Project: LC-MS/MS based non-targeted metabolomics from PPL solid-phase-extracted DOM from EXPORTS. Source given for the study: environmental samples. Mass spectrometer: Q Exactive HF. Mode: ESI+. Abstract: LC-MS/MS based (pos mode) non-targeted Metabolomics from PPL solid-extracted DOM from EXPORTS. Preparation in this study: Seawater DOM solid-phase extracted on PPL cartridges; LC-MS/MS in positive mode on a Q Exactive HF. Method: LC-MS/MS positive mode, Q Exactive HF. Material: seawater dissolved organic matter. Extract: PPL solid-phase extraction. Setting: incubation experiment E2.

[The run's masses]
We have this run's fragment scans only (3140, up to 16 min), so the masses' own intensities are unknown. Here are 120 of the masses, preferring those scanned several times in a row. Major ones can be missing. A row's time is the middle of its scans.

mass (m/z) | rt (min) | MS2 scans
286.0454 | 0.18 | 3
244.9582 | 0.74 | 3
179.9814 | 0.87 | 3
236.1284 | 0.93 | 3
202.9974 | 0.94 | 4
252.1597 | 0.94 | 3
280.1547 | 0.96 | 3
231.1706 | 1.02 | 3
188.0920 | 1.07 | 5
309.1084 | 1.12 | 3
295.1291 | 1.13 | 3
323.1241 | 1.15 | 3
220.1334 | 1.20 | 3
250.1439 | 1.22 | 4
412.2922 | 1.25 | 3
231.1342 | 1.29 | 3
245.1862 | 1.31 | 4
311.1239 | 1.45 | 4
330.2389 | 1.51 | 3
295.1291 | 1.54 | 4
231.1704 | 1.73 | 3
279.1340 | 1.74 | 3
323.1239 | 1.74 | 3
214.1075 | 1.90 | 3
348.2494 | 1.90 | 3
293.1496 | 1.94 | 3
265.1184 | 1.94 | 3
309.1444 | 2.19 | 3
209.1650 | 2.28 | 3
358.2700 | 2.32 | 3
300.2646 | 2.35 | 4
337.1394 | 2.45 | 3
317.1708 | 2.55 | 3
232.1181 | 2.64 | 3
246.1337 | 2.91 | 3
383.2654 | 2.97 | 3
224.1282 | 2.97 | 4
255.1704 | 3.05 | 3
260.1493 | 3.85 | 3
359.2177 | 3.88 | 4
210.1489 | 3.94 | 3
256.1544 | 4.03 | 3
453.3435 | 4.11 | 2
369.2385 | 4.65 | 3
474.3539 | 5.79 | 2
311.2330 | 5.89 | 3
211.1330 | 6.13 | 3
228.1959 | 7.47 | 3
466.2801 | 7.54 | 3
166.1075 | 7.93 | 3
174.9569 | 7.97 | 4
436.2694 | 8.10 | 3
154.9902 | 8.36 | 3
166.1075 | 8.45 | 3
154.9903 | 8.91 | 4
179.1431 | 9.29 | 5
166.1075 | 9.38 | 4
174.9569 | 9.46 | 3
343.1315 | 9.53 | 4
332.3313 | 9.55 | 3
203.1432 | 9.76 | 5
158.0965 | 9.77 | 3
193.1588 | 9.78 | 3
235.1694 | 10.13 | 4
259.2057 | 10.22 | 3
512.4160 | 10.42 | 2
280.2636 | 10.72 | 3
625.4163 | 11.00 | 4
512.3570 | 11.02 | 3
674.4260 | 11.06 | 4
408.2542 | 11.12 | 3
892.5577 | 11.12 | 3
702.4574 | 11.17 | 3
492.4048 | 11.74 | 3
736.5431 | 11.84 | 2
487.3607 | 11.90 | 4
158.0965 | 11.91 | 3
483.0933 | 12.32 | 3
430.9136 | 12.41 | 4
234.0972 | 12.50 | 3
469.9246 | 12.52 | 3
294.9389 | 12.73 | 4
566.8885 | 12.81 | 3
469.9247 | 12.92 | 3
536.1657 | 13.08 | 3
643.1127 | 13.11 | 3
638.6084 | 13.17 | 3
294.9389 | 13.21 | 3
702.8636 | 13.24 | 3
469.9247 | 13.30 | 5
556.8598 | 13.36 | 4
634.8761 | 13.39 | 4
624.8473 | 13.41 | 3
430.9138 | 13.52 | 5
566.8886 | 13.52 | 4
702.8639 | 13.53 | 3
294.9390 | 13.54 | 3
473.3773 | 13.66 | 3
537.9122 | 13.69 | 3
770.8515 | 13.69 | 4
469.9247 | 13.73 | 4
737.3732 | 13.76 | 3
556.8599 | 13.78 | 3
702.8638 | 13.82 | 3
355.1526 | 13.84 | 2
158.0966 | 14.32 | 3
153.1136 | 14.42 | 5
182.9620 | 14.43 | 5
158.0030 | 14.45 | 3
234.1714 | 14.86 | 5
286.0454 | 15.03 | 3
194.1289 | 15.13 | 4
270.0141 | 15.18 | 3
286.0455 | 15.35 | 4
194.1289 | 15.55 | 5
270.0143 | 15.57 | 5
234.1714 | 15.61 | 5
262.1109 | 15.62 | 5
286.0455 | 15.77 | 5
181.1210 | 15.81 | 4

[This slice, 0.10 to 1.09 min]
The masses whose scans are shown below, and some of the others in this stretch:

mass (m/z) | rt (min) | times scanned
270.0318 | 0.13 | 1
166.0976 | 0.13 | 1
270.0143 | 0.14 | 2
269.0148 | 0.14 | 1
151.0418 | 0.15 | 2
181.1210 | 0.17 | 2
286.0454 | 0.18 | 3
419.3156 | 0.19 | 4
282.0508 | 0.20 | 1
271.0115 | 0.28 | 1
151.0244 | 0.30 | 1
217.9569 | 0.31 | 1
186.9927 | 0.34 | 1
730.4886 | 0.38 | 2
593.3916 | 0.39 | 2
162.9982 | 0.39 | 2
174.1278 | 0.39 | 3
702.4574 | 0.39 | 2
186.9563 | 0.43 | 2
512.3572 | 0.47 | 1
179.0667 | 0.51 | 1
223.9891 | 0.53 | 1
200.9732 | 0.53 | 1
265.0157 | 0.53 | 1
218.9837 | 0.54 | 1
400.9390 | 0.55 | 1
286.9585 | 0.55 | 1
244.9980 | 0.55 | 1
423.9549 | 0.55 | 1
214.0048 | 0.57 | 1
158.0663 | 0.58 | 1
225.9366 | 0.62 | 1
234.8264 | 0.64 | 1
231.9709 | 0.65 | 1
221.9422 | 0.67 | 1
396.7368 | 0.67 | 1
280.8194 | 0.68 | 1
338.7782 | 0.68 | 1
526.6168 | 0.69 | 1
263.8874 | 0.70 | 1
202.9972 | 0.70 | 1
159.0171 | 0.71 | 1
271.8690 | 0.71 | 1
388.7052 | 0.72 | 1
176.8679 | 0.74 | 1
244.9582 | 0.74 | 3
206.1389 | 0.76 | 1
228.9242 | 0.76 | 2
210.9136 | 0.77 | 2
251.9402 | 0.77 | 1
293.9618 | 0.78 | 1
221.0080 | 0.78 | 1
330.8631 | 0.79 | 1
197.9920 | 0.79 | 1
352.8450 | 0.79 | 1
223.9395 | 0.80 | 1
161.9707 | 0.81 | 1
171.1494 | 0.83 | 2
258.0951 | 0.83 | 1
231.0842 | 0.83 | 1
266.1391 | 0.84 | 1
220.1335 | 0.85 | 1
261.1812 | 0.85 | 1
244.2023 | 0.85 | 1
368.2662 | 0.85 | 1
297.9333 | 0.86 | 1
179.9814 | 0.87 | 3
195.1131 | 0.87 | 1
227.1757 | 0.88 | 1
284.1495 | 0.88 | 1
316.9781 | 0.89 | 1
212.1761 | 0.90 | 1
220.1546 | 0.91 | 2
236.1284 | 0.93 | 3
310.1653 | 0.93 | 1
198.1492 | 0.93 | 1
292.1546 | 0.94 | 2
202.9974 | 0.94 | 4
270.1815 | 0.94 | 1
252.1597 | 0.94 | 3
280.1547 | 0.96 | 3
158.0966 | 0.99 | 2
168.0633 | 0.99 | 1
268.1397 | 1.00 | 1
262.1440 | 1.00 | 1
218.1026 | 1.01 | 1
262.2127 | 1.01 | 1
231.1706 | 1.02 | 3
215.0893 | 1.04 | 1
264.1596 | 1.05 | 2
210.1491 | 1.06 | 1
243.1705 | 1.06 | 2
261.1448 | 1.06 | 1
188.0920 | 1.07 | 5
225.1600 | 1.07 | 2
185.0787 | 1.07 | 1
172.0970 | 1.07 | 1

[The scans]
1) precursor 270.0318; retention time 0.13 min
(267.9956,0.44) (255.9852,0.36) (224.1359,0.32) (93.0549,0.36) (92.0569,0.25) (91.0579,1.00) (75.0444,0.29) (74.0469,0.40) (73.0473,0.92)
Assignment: Not annotated.

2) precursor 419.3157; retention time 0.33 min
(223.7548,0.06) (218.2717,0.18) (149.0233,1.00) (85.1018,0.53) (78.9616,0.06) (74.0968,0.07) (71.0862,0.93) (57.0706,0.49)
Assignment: C26H43O4+; most likely C26H42O4 as [M+H]+. No structure assigned. Class: Benzene and substituted derivatives.
Peak assignments: 57.0706: C4H9+; 71.0862: C5H11+; 85.1018: C6H13+; 149.0233: C8H5O3+

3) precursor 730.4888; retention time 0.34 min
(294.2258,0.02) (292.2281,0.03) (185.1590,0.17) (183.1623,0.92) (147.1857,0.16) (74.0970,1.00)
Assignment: Formula candidates: C42H68NO9+ 0.52. Top candidate: [M+H]+ of C42H67NO9. By mass alone: 74.0970 C4H12N+.

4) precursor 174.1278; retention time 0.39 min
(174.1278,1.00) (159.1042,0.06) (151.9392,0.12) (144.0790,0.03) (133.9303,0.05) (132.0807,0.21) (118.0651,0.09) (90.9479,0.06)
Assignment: [M+H]+ of C12H15N, probably 2,2,4-Trimethyl-1,2-dihydroquinoline, CC1=CC(C)(C)Nc2ccccc21.
Chance of each structure for C12H15N [M+H]+: 2,2,4-Trimethyl-1,2-dihydroquinoline, CC1=CC(C)(C)Nc2ccccc21 79%; not listed 21%
Peak assignments: 118.0651: C8H8N+ loss of C4H8; 132.0807: C9H10N+ loss of C3H6; 159.1042: C11H13N+•; 174.1278: C12H16N+ precursor

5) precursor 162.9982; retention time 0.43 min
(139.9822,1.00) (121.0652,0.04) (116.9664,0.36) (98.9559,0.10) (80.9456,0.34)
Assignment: Likely inorganic or metal-containing ion.

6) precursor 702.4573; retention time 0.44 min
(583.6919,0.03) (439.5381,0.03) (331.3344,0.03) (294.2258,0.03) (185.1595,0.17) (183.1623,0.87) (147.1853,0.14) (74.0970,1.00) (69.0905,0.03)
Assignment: Formula candidates: C40H64NO9+ 0.29. By mass alone: 74.0970 C4H12N+.

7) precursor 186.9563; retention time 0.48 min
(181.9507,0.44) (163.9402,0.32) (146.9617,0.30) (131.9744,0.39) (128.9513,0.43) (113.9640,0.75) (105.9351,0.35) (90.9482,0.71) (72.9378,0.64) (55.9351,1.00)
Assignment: Likely inorganic or metal-containing ion.

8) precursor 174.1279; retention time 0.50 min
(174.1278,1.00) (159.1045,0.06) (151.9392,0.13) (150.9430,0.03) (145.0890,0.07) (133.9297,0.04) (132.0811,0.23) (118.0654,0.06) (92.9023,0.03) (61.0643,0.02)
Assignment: [M+H]+ of C12H15N, probably 2,2,4-Trimethyl-1,2-dihydroquinoline, CC1=CC(C)(C)Nc2ccccc21. Class: Quinolines and derivatives.
Chance of each structure for C12H15N [M+H]+: 2,2,4-Trimethyl-1,2-dihydroquinoline, CC1=CC(C)(C)Nc2ccccc21 81%; not listed 19%
Peak assignments: 118.0654: C8H8N+ loss of C4H8; 132.0811: C9H10N+ loss of C3H6; 145.0890: C10H11N+•; 159.1045: C11H13N+•; 174.1278: C12H16N+ precursor

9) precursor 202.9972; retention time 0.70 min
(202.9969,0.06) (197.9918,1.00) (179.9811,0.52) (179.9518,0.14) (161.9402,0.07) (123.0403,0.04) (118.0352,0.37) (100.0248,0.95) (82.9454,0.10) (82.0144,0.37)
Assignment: Likely magnesium adduct ion: MgC4H7N2O4S+.

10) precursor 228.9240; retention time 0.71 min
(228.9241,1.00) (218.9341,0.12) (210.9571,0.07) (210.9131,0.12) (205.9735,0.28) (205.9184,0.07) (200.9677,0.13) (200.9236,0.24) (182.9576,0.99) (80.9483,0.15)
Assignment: Likely inorganic or metal-containing ion.

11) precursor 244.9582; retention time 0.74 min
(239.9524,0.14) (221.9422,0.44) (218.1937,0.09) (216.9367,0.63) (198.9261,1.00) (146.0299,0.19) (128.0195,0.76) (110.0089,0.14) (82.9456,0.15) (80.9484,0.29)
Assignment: Likely inorganic or metal-containing ion.

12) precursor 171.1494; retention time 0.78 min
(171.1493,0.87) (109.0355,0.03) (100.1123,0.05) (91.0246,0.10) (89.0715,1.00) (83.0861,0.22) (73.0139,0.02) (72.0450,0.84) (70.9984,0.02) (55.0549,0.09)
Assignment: C9H19N2O+; most likely C9H18N2O as [M+H]+. No structure assigned.
Chance of each structure for C9H18N2O [M+H]+: 3-Cyclohexyl-1,1-dimethylurea, CN(C)C(=O)NC1CCCCC1 14%; not listed 86%
Peak assignments: 55.0549: C4H7+; 72.0450: C3H6NO+ loss of C6H13N; 83.0861: C6H11+ loss of C3H8N2O; 89.0715: C3H9N2O+ loss of C6H10; 100.1123: C6H14N+ loss of C3H5NO; 171.1493: C9H19N2O+ precursor

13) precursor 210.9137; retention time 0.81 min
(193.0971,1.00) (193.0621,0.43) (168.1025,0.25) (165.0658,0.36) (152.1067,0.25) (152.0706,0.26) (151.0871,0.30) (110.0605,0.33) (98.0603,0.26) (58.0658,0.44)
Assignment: Unassigned.

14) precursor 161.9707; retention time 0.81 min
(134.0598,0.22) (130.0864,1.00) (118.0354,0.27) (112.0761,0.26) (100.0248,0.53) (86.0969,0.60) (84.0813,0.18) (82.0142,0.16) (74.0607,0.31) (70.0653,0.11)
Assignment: Losses from the precursor: SO3 to 82.0142.

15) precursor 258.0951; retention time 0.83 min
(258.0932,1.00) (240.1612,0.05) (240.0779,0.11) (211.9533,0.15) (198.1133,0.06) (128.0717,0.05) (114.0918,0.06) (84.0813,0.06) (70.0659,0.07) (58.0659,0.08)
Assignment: By mass alone: 114.0918 C6H12NO+, 84.0813 C5H10N+.

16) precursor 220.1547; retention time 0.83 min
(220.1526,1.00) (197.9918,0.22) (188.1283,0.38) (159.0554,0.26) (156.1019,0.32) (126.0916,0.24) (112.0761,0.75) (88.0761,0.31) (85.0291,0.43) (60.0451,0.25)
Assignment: C10H22NO4+; most likely C10H21NO4 as [M+H]+. No structure assigned.
Peak assignments: 60.0451: C2H6NO+; 85.0291: C4H5O2+; 88.0761: C4H10NO+; 112.0761: C6H10NO+; 126.0916: C7H12NO+; 156.1019: C8H14NO2+; 188.1283: C9H18NO3+ loss of CH4O; 220.1526: C10H22NO4+ precursor

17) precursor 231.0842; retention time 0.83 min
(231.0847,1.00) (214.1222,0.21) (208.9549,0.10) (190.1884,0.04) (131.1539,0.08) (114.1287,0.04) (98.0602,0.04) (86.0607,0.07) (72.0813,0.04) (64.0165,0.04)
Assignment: By mass alone: 98.0602 C5H8NO+, 86.0607 C4H8NO+, 72.0813 C4H10N+.

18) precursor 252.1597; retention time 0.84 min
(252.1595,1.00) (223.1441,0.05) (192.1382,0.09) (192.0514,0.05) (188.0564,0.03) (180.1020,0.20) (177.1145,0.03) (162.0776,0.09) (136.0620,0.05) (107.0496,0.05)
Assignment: The ion is C14H22NO3+. A better scan would help confirm this.
Peak assignments: 107.0496: C7H7O+; 180.1020: C10H14NO2+ loss of C4H8O; 192.1382: C12H18NO+ loss of C2H4O2; 252.1595: C14H22NO3+ precursor

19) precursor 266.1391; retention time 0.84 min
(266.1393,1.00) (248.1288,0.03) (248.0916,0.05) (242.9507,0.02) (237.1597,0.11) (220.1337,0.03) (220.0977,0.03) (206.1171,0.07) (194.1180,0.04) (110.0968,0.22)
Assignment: Tentative composition C14H20NO4+.
Peak assignments: 110.0968: C7H12N+; 194.1180: C11H16NO2+ loss of C3H4O2; 220.0977: C12H14NO3+ loss of C2H6O; 220.1337: C13H18NO2+ loss of CH2O2; 248.1288: C14H18NO3+ loss of H2O; 266.1393: C14H20NO4+ precursor

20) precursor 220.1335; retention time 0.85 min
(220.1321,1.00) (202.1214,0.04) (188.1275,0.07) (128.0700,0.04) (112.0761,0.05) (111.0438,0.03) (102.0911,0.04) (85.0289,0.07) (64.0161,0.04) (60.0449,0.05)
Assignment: By mass alone: 112.0761 C6H10NO+, 85.0289 C4H5O2+, 60.0449 C2H6NO+.

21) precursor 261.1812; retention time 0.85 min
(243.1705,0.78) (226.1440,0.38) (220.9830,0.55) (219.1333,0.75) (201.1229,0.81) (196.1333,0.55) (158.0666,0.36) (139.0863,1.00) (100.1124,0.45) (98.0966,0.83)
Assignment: [M+H]+ of C12H24N2O4; a weak lead is 2-(6-aminohexylamino)hexanedioic acid, NCCCCCCNC(CCCC(=O)O)C(=O)O or something close to it.
Chance of each structure for C12H24N2O4 [M+H]+: 2-(6-aminohexylamino)hexanedioic acid, NCCCCCCNC(CCCC(=O)O)C(=O)O 41%; not listed 59%
Peak assignments: 98.0966: C6H12N+; 100.1124: C6H14N+; 139.0863: C7H11N2O+; 196.1333: C11H18NO2+; 226.1440: C12H20NO3+ loss of H2O + NH3; 243.1705: C12H23N2O3+ loss of H2O

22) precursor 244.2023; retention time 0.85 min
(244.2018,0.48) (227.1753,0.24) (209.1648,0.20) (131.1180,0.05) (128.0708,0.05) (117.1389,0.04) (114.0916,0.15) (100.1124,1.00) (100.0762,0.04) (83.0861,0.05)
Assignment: [M+H]+ of C12H25N3O2; best candidate, uncertain: N'-(6-aminohexyl)hexanediamide, NCCCCCCNC(=O)CCCCC(N)=O.
Chance of each structure for C12H25N3O2 [M+H]+: N'-(6-aminohexyl)hexanediamide, NCCCCCCNC(=O)CCCCC(N)=O 52%; not listed 48%
Peak assignments: 83.0861: C6H11+; 100.1124: C6H14N+; 114.0916: C6H12NO+; 117.1389: C6H17N2+; 128.0708: C6H10NO2+; 131.1180: C6H15N2O+; 209.1648: C12H21N2O+ loss of H2O + NH3; 227.1753: C12H23N2O2+ loss of NH3; 244.2018: C12H26N3O2+ precursor

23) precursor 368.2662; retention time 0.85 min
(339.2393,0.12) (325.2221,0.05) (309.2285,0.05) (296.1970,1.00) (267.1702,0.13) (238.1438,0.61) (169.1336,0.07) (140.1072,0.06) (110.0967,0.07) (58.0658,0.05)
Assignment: By mass alone: 140.1072 C8H14NO+, 110.0967 C7H12N+.

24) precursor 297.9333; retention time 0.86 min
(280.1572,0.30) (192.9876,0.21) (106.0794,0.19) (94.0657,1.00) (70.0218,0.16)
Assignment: Likely inorganic or metal-containing ion. A better scan would help confirm this.

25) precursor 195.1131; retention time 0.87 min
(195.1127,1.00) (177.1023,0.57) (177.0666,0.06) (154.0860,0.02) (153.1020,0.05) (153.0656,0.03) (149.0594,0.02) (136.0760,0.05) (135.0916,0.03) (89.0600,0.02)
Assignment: The ion is C10H15N2O2+.
Chance of each structure for C10H14N2O2 [M+H]+: Laccarin, CC(O)=C1C(O)=NC2C1=NCCC2C 11%; not listed 89%
Peak assignments: 135.0916: C8H11N2+ loss of C2H4O2; 136.0760: C8H10NO+ loss of C2H5NO; 153.0656: C7H9N2O2+ loss of C3H6; 153.1020: C8H13N2O+ loss of C2H2O; 154.0860: C8H12NO2+ loss of C2H3N; 177.1023: C10H13N2O+ loss of H2O; 195.1127: C10H15N2O2+ precursor

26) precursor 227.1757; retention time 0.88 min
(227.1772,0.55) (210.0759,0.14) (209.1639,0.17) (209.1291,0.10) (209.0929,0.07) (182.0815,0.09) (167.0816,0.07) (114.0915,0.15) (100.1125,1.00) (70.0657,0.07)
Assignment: Tentative composition C12H23N2O2+. A better scan would help confirm this.
Peak assignments: 70.0657: C4H8N+; 100.1125: C6H14N+; 114.0915: C6H12NO+; 227.1772: C12H23N2O2+ precursor

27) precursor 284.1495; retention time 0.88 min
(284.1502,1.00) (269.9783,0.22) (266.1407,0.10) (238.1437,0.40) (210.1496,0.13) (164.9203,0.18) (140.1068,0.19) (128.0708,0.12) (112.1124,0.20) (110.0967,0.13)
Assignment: Tentative composition C14H22NO5+.
Peak assignments: 110.0967: C7H12N+; 112.1124: C7H14N+; 128.0708: C6H10NO2+; 140.1068: C8H14NO+; 210.1496: C12H20NO2+ loss of C2H2O3; 238.1437: C13H20NO3+ loss of CH2O2; 284.1502: C14H22NO5+ precursor

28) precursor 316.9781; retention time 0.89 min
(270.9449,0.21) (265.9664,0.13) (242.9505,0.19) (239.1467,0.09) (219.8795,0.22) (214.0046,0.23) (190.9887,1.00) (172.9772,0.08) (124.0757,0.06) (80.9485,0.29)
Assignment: Likely inorganic or metal-containing ion.

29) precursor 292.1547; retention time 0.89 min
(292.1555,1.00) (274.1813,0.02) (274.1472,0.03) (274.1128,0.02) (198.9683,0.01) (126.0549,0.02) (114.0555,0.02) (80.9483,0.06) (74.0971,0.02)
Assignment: The ion is C16H22NO4+. A better scan would help confirm this.

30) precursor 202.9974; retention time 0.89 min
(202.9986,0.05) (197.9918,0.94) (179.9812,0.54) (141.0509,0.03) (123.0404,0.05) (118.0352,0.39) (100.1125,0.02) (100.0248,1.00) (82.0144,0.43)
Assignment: Likely magnesium adduct ion: MgC4H7N2O4S+.

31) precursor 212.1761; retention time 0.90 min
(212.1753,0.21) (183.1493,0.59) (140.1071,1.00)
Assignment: Formula candidates: C11H22N3O+ 0.58. Top candidate: [M+H]+ of C11H21N3O. Under C11H22N3O+: peaks explained: 183.1493 C10H19N2O+, 140.1071 C8H14NO+.

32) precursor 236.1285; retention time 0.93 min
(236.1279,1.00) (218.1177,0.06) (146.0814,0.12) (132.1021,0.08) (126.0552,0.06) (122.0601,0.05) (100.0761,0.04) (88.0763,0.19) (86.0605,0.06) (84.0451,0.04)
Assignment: The ion is C13H18NO3+.
Peak assignments: 84.0451: C4H6NO+; 86.0605: C4H8NO+; 88.0763: C4H10NO+; 100.0761: C5H10NO+; 122.0601: C7H8NO+; 126.0552: C6H8NO2+; 132.1021: C6H14NO2+; 146.0814: C6H12NO3+ loss of C7H6; 218.1177: C13H16NO2+ loss of H2O; 236.1279: C13H18NO3+ precursor

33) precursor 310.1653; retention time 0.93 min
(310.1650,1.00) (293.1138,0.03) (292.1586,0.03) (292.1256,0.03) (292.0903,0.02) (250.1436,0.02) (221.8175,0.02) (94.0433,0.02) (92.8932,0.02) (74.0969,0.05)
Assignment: Tentative composition C16H24NO5+. A better scan would help confirm this.

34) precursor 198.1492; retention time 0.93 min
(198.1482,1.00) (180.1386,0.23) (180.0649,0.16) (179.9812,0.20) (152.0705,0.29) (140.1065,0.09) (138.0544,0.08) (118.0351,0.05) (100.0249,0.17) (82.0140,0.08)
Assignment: Losses from the precursor: H2O to 180.1386.

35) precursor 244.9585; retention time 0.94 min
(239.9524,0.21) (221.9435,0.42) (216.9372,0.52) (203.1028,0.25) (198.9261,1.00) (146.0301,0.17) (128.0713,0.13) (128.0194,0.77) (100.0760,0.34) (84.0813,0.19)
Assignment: Likely inorganic or metal-containing ion. A better scan would help confirm this.

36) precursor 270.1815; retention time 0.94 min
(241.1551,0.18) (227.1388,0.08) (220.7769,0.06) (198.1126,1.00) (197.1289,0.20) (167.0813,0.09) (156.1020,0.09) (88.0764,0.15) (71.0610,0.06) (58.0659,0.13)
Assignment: Formula candidates: C13H24N3O3+ 0.39. By mass alone: 156.1020 C8H14NO2+, 88.0764 C4H10NO+, 71.0610 C3H7N2+.

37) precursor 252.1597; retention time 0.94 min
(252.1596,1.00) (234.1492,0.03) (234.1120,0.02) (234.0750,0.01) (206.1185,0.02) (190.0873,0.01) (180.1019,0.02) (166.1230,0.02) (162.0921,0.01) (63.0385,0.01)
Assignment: Tentative composition C14H22NO3+.
Peak assignments: 162.0921: C10H12NO+ loss of C4H10O2; 166.1230: C10H16NO+ loss of C4H6O2; 180.1019: C10H14NO2+ loss of C4H8O; 190.0873: C11H12NO2+; 206.1185: C12H16NO2+ loss of C2H6O; 234.1492: C14H20NO2+ loss of H2O; 252.1596: C14H22NO3+ precursor

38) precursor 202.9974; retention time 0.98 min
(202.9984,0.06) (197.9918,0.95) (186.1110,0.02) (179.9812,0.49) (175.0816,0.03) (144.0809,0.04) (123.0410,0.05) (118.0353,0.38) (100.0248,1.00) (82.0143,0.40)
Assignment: Likely magnesium adduct ion: MgC4H7N2O4S+.

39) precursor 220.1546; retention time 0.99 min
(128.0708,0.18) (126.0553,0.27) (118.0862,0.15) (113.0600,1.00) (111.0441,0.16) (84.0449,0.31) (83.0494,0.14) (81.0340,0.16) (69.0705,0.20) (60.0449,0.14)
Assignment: Tentative composition C10H22NO4+. A better scan would help confirm this.
Peak assignments: 60.0449: C2H6NO+; 69.0705: C5H9+; 81.0340: C5H5O+; 83.0494: C5H7O+; 84.0449: C4H6NO+; 111.0441: C6H7O2+; 113.0600: C6H9O2+; 118.0862: C5H12NO2+

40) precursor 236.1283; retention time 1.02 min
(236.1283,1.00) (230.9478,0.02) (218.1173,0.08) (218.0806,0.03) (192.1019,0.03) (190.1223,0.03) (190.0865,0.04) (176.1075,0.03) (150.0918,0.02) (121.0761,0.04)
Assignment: Tentative composition C13H18NO3+.

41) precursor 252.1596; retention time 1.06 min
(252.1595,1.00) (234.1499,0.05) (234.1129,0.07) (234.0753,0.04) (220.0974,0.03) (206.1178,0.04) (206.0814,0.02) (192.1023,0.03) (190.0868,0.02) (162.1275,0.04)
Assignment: C14H22NO3+; most likely C14H21NO3 as [M+H]+. No structure assigned.

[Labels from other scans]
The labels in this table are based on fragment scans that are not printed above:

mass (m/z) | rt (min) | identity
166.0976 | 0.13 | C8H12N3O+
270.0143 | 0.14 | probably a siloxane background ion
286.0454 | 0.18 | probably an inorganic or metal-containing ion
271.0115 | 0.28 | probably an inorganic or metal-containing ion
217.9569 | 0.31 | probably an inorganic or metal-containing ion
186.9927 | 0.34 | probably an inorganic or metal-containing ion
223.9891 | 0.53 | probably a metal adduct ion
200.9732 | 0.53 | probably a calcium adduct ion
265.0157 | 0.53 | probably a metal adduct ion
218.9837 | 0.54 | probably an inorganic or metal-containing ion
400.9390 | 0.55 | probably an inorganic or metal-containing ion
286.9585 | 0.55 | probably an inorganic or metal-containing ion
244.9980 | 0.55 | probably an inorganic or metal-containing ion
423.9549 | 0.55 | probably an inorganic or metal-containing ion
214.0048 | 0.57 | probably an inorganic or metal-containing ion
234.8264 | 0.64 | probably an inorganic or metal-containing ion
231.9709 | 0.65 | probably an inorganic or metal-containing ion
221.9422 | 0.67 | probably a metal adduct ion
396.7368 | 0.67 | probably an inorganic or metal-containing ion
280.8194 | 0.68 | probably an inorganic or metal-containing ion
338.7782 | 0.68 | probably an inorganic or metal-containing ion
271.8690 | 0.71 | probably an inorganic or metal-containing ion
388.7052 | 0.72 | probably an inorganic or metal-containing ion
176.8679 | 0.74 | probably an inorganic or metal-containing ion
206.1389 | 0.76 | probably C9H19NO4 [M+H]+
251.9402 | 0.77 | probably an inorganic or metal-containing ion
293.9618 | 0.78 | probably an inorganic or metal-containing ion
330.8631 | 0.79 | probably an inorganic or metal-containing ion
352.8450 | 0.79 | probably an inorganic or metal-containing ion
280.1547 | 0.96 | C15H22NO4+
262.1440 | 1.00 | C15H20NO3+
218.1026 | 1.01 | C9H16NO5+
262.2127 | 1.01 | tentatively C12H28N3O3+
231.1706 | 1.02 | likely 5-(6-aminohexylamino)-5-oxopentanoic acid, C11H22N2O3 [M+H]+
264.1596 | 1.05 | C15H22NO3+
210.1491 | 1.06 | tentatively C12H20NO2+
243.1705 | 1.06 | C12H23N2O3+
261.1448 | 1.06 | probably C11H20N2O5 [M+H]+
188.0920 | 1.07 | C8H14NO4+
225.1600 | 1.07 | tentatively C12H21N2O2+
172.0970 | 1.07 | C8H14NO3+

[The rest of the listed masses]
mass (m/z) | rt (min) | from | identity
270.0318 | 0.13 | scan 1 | unlabelled
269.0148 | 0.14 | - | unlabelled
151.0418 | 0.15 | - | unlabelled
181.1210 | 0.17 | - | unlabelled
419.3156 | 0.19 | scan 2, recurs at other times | probably C26H42O4 [M+H]+ (perhaps background, or a peak's tail)
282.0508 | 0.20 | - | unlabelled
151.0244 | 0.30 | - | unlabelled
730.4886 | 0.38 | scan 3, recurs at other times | unlabelled (perhaps background, or a peak's tail)
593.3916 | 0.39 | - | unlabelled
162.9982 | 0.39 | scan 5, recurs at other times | probably an inorganic or metal-containing ion (perhaps background, or a peak's tail)
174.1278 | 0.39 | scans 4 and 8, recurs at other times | likely 2,2,4-Trimethyl-1,2-dihydroquinoline, C12H15N [M+H]+, usually a lab contaminant (perhaps background, or a peak's tail)
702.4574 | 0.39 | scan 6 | unlabelled
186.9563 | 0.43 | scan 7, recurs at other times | probably an inorganic or metal-containing ion (perhaps background, or a peak's tail)
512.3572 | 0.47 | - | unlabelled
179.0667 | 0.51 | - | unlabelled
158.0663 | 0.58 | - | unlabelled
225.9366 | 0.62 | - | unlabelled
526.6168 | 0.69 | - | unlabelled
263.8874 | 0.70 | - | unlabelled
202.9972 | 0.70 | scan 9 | probably a magnesium adduct ion
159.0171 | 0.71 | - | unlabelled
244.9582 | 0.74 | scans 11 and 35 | probably an inorganic or metal-containing ion
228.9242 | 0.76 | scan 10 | probably an inorganic or metal-containing ion
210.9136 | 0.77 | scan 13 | unlabelled
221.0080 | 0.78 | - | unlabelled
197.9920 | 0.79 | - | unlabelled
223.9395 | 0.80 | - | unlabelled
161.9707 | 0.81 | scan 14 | unlabelled
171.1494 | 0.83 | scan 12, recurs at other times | probably C9H18N2O [M+H]+ (perhaps background, or a peak's tail)
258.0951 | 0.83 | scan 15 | unlabelled
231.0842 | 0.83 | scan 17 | unlabelled
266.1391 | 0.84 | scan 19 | tentatively C14H20NO4+
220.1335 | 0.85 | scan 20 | unlabelled
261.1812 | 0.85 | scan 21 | tentatively 2-(6-aminohexylamino)hexanedioic acid or an isomer, C12H24N2O4 [M+H]+
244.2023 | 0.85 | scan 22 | tentatively N'-(6-aminohexyl)hexanediamide, C12H25N3O2 [M+H]+, usually a lab contaminant
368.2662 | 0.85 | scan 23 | unlabelled
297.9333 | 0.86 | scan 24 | probably an inorganic or metal-containing ion
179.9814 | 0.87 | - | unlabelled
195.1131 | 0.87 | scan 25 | C10H15N2O2+
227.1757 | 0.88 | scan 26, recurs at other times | tentatively C12H23N2O2+ (perhaps background, or a peak's tail)
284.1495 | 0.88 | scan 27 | tentatively C14H22NO5+
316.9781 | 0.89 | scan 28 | probably an inorganic or metal-containing ion
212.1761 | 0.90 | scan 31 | unlabelled
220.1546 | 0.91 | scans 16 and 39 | probably C10H21NO4 [M+H]+
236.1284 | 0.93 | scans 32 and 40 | C13H18NO3+
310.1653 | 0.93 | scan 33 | tentatively C16H24NO5+
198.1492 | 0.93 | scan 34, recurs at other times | unlabelled (perhaps background, or a peak's tail)
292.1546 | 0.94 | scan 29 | probably C16H22NO4+
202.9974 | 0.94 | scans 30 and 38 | probably a magnesium adduct ion
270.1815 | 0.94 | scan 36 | unlabelled
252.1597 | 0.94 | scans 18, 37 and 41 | probably C14H21NO3 [M+H]+
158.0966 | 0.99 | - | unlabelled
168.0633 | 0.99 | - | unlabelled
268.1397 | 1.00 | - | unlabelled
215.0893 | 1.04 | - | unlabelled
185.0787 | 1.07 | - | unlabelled